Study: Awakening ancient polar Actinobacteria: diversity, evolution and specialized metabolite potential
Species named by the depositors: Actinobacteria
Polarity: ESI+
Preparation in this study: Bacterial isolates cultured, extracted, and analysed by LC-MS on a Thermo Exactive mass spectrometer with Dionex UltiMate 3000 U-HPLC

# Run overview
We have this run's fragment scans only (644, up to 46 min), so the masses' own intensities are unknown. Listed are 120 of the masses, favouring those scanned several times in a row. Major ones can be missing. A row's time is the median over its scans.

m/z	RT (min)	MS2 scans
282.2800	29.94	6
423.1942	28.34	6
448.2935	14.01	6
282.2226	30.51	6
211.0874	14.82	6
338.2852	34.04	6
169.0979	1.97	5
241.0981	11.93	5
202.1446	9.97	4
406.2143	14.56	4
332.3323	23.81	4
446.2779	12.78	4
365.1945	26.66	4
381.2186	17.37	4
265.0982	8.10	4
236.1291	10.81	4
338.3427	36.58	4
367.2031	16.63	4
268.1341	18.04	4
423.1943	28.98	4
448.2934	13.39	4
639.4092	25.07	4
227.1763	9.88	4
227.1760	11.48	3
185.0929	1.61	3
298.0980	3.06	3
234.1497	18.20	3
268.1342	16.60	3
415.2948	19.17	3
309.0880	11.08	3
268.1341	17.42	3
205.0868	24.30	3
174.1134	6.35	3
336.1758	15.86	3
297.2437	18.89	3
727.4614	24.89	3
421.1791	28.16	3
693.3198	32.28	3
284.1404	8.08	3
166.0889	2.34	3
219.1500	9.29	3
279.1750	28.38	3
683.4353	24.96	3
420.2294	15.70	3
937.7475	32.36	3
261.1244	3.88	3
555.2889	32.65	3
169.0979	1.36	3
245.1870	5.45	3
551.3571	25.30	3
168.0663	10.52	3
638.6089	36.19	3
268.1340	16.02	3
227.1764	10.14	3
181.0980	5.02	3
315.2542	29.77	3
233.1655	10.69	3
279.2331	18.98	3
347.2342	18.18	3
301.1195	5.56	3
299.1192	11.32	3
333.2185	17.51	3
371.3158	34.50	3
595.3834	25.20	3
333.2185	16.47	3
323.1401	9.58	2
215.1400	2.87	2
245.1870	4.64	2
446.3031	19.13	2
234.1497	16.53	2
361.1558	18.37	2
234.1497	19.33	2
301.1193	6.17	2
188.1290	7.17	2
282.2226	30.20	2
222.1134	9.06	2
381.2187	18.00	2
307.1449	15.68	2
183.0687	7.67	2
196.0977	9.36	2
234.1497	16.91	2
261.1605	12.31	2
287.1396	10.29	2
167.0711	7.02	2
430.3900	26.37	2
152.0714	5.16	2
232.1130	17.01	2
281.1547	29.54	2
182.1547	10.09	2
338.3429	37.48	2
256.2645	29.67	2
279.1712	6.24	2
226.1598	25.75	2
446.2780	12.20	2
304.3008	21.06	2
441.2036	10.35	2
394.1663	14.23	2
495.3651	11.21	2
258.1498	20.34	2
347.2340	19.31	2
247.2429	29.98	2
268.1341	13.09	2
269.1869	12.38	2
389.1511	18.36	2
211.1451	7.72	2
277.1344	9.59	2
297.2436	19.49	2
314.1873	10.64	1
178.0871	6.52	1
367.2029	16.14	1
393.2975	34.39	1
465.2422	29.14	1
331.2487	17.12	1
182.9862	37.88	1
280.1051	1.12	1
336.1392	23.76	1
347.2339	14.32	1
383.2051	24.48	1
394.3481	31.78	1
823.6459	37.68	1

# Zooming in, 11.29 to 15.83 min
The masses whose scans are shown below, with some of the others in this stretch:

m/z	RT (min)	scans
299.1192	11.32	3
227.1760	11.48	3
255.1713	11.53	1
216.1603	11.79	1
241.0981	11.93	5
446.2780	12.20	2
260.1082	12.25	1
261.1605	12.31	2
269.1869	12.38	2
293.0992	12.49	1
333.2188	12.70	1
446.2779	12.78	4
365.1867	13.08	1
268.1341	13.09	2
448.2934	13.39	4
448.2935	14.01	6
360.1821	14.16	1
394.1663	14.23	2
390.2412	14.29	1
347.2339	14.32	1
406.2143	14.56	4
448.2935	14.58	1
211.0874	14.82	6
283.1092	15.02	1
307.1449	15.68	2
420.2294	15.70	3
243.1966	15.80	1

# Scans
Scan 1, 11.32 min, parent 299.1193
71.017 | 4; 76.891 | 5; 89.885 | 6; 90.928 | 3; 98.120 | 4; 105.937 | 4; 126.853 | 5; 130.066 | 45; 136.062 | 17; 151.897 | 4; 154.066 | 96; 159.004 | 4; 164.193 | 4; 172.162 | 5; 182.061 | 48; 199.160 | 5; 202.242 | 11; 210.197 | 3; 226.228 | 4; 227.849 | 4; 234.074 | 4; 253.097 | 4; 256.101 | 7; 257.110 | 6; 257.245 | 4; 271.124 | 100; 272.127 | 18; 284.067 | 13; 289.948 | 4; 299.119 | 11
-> Composition C20H15N2O+; not identified further.
Peak formulas, by exact mass: m/z 130.066 C9H8N+ (C11H7NO lost); m/z 154.066 C11H8N+ (C9H7NO lost); m/z 182.061 C12H8NO+ (C8H7N lost); m/z 271.124 C19H15N2+ (CO lost); m/z 299.119 precursor

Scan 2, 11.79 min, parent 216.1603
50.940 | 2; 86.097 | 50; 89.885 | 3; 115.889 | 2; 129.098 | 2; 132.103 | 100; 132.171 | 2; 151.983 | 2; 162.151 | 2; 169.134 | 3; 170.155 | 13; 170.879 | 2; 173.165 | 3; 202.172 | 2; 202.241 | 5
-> Best ion formula, uncertain: C11H22NO3+. This spectrum alone may not be enough to confirm it.
Peak formulas, by exact mass: m/z 86.097 C5H12N+ (C6H10O3 lost); m/z 132.103 C6H14NO2+ (C5H8O lost); m/z 170.155 C10H20NO+ (CH2O2 lost)

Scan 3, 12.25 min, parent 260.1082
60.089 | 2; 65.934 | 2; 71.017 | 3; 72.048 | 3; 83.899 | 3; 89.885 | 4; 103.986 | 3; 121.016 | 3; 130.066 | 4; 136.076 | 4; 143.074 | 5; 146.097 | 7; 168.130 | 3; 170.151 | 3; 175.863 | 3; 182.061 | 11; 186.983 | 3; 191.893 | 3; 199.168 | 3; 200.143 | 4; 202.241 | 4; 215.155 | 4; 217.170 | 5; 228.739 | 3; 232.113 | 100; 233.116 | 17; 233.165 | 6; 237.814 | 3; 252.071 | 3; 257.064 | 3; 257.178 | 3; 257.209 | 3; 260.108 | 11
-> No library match. Formula candidates: C18H14NO+, score 0.89. Under C18H14NO+: peaks explained: 232.113 C17H14N+, 182.061 C12H8NO+, 130.066 C9H8N+. Losses from the precursor: CO to 232.113, C6H6 to 182.061.

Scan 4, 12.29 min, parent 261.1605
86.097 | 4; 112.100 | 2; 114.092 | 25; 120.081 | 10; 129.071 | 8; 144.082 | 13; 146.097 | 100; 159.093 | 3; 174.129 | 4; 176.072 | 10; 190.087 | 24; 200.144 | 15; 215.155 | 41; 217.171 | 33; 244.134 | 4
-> Ion C15H21N2O2+; neutral C15H20N2O2, RDBE 7; structure open.
Peak formulas, by exact mass: m/z 86.097 C5H12N+ (C10H9NO2 lost); m/z 114.092 C6H12NO+ (C9H9NO lost); m/z 120.081 C8H10N+ (C7H11NO2 lost); m/z 129.071 C10H9+ (C5H12N2O2 lost); m/z 144.082 C10H10N+ (C5H11NO2 lost); m/z 146.097 C10H12N+ (C5H9NO2 lost); m/z 174.129 C12H16N+ (C3H5NO2 lost); m/z 176.072 C10H10NO2+ (C5H11N lost); m/z 190.087 C11H12NO2+ (C4H9N lost); m/z 200.144 C14H18N+ (CH3NO2 lost); m/z 215.155 C14H19N2+ (CH2O2 lost); m/z 217.171 C14H21N2+ (CO2 lost); m/z 244.134 C15H18NO2+ (NH3 lost)

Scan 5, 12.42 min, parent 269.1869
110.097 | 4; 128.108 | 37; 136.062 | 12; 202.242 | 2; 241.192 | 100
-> Composition C14H25N2O3+; not identified further.
Peak formulas, by exact mass: m/z 128.108 C7H14NO+ (C7H11NO2 lost); m/z 136.062 C7H8N2O+•; m/z 241.192 C13H25N2O2+ (CO lost)

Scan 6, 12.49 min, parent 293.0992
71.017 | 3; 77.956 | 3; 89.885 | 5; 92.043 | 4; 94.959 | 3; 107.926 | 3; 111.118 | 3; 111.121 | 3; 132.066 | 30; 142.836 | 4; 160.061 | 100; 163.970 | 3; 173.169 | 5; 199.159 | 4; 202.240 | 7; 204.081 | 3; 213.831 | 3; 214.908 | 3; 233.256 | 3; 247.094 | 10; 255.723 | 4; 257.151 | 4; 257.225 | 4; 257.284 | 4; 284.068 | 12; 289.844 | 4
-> Best ion formula, uncertain: C10H17N2O8+. This spectrum alone may not be enough to confirm it.
Candidates for C10H16N2O8 [M+H]+, with the chance of each: EDTA, O=C(O)CN(CCN(CC(=O)O)CC(=O)O)CC(=O)O, p=48%; something else, p=52%
Peak formulas, by exact mass: m/z 132.066 C5H10NO3+ (C5H7NO5 lost); m/z 160.061 C6H10NO4+ (C4H7NO4 lost); m/z 247.094 C9H15N2O6+ (CH2O2 lost)

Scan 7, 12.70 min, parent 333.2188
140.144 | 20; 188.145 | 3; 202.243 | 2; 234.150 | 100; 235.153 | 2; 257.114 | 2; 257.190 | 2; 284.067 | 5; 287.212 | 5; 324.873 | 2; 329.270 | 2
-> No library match. Formula candidates: C19H29N2O3+, score 0.84. Top candidate: [M+H]+ of C19H28N2O3. Under C19H29N2O3+: assigned product ions: 287.212 C18H27N2O+, 234.150 C14H20NO2+, 140.144 C9H18N+.

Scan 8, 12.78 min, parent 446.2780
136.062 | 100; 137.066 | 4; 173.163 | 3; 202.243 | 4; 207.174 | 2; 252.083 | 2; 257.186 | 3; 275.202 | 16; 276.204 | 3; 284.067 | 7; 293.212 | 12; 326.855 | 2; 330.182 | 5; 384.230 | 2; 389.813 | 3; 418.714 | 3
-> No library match. Formula: undetermined.

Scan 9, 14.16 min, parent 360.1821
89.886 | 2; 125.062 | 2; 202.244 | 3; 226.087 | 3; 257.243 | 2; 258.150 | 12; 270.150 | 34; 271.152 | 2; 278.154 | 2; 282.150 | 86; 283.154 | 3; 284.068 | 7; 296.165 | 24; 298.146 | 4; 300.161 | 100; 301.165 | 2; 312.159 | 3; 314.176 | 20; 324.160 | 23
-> C20H26NO5+; most likely C20H25NO5 as [M+H]+. No structure assigned.
Peak formulas, by exact mass: m/z 258.150 C16H20NO2+ (C4H6O3 lost); m/z 270.150 C17H20NO2+ (C3H6O3 lost); m/z 282.150 C18H20NO2+ (C2H6O3 lost); m/z 296.165 C19H22NO2+ (CH2O2 + H2O lost); m/z 300.161 C18H22NO3+ (C2H4O2 lost); m/z 314.176 C19H24NO3+ (CH2O2 lost); m/z 324.160 C20H22NO3+ (2 H2O lost)

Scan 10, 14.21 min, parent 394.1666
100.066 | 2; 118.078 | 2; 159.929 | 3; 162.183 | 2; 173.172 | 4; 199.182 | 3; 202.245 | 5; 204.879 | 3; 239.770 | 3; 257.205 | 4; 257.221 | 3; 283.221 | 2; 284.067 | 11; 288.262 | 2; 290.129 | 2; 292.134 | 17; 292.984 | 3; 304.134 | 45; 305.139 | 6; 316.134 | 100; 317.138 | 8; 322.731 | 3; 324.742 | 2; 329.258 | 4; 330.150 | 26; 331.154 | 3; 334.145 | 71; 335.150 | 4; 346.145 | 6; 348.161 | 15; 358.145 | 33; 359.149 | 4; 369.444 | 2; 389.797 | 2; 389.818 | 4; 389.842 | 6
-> C23H24NO5+; most likely C23H23NO5 as [M+H]+. No structure assigned.
Peak formulas, by exact mass: m/z 292.134 C19H18NO2+ (C4H6O3 lost); m/z 304.134 C20H18NO2+ (C3H6O3 lost); m/z 316.134 C21H18NO2+ (C2H6O3 lost); m/z 330.150 C22H20NO2+ (CH2O2 + H2O lost); m/z 334.145 C21H20NO3+ (C2H4O2 lost); m/z 346.145 C22H20NO3+ (CH4O2 lost); m/z 348.161 C22H22NO3+ (CH2O2 lost); m/z 358.145 C23H20NO3+ (2 H2O lost)

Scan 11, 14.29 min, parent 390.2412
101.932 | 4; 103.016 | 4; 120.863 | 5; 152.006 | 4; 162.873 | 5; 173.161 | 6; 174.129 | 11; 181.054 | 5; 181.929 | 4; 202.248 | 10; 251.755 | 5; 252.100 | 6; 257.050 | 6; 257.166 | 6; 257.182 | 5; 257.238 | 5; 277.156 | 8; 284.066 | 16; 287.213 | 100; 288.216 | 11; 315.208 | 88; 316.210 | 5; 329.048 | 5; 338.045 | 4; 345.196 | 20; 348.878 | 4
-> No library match. Formula: undetermined. Losses from the precursor: C2H5NO2 to 315.208. Small ions: 174.129 C12H16N+.

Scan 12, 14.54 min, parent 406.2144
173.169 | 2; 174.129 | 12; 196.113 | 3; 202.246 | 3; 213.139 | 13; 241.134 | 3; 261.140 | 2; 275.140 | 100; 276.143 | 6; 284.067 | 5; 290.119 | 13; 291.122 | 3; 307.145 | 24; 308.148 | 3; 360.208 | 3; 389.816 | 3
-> C24H28N3O3+; most likely C24H27N3O3 as [M+H]+. No structure assigned.
Candidates for C24H27N3O3 [M+H]+, with the chance of each: CC(C)C(NC(=O)C1Cc2c([nH]c3ccccc23)C(Cc2ccccc2)N1)C(=O)O (in silico), p=16%; CC(C)C1NC(C(=O)NC(Cc2ccccc2)C(=O)O)Cc2c1[nH]c1ccccc21 (in silico), p=3%; something else, p=81%
Peak formulas, by exact mass: m/z 174.129 C12H16N+; m/z 213.139 C14H17N2+ (C10H11NO3 lost); m/z 275.140 C15H19N2O3+ (C9H9N lost); m/z 290.119 C19H16NO2+ (C5H12N2O lost); m/z 307.145 C19H19N2O2+ (C5H9NO lost)

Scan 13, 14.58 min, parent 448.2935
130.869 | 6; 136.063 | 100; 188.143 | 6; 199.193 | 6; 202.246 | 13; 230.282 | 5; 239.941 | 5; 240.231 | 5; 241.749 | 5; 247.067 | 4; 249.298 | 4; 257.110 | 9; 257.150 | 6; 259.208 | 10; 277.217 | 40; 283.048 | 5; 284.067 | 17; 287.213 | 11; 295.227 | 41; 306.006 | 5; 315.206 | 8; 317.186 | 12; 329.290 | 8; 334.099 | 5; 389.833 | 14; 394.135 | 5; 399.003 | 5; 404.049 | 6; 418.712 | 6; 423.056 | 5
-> C23H38N5O4+; most likely C23H37N5O4 as [M+H]+. No structure assigned. This scan alone may not settle the call.
Peak formulas, by exact mass: m/z 136.063 C5H6N5+; m/z 188.143 C13H18N+; m/z 257.150 C12H21N2O4+ (C11H17N3 lost); m/z 277.217 C18H29O2+ (C5H9N5O2 lost); m/z 287.213 C18H27N2O+ (C5H11N3O3 lost); m/z 295.227 C18H31O3+ (C5H7N5O lost); m/z 317.186 C18H25N2O3+ (C5H13N3O lost)

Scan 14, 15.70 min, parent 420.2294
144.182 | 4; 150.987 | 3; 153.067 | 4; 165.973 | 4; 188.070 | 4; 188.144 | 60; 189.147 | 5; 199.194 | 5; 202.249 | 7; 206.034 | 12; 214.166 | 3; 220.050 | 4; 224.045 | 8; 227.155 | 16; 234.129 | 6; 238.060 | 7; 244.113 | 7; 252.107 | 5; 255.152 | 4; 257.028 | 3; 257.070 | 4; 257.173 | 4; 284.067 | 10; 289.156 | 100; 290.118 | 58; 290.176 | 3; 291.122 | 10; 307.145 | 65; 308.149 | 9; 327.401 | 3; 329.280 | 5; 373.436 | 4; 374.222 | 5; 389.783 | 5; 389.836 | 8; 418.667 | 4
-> C25H30N3O3+; most likely C25H29N3O3 as [M+H]+. No structure assigned. Class: Carboxylic acids and derivatives.
Peak formulas, by exact mass: m/z 188.144 C13H18N+; m/z 227.155 C15H19N2+ (C10H11NO3 lost); m/z 234.129 C17H16N+ (C8H14N2O3 lost); m/z 244.113 C18H14N+ (C7H16N2O3 lost); m/z 289.156 C16H21N2O3+ (C9H9N lost); m/z 290.118 C19H16NO2+ (C6H14N2O lost); m/z 307.145 C19H19N2O2+ (C6H11NO lost); m/z 374.222 C24H28N3O+ (CH2O2 lost)

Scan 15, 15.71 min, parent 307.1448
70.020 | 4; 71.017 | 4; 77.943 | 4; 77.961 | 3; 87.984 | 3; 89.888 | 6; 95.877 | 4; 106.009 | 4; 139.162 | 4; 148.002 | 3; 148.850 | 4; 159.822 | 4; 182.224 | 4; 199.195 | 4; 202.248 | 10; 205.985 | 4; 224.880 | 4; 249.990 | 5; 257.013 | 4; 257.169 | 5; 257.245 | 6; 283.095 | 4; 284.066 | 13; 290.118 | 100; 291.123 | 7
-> Best ion formula, uncertain: C19H19N2O2+. May be an in-source fragment.
Peak formulas, by exact mass: m/z 290.118 C19H16NO2+ (NH3 lost)

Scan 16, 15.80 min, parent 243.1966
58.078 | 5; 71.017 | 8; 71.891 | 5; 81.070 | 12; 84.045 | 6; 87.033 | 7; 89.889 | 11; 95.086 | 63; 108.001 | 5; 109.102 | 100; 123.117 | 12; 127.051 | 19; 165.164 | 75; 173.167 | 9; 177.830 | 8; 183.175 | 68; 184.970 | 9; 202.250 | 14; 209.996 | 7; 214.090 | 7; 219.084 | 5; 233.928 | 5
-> Composition C14H27O3+; not identified further.
Candidates for C14H26O3 [M+H]+, with the chance of each: [(Z)-12-hydroxydodec-9-enyl] acetate, CC(=O)OCCCCCCCCC=CCCO, p=15%; something else, p=85%
Peak formulas, by exact mass: m/z 81.070 C6H9+ (C8H18O3 lost); m/z 95.086 C7H11+ (C7H16O3 lost); m/z 109.102 C8H13+ (C6H14O3 lost); m/z 123.117 C9H15+ (C5H12O3 lost); m/z 165.164 C12H21+ (C2H6O3 lost); m/z 183.175 C12H23O+ (C2H4O2 lost)

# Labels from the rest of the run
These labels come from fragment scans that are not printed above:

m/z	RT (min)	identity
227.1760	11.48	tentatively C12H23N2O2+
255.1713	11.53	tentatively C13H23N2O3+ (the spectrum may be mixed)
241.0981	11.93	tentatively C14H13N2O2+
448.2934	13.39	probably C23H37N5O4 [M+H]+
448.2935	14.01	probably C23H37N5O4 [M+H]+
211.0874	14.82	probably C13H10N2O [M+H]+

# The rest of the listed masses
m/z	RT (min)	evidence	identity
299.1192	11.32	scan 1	C20H15N2O+
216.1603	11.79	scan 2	tentatively C11H22NO3+
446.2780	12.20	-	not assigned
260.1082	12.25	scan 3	not assigned
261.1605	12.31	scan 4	C15H21N2O2+
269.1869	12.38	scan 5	C14H25N2O3+
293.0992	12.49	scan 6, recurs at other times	tentatively C10H17N2O8+ (perhaps background, or a peak's tail)
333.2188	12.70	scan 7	not assigned
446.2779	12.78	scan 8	not assigned
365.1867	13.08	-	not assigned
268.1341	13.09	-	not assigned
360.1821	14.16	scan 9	probably C20H25NO5 [M+H]+
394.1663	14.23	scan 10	probably C23H23NO5 [M+H]+
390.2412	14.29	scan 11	not assigned
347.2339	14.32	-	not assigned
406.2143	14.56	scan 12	probably C24H27N3O3 [M+H]+
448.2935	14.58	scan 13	probably C23H37N5O4 [M+H]+
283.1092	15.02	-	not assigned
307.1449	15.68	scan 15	tentatively C19H19N2O2+
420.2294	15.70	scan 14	probably C25H29N3O3 [M+H]+
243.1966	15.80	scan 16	C14H27O3+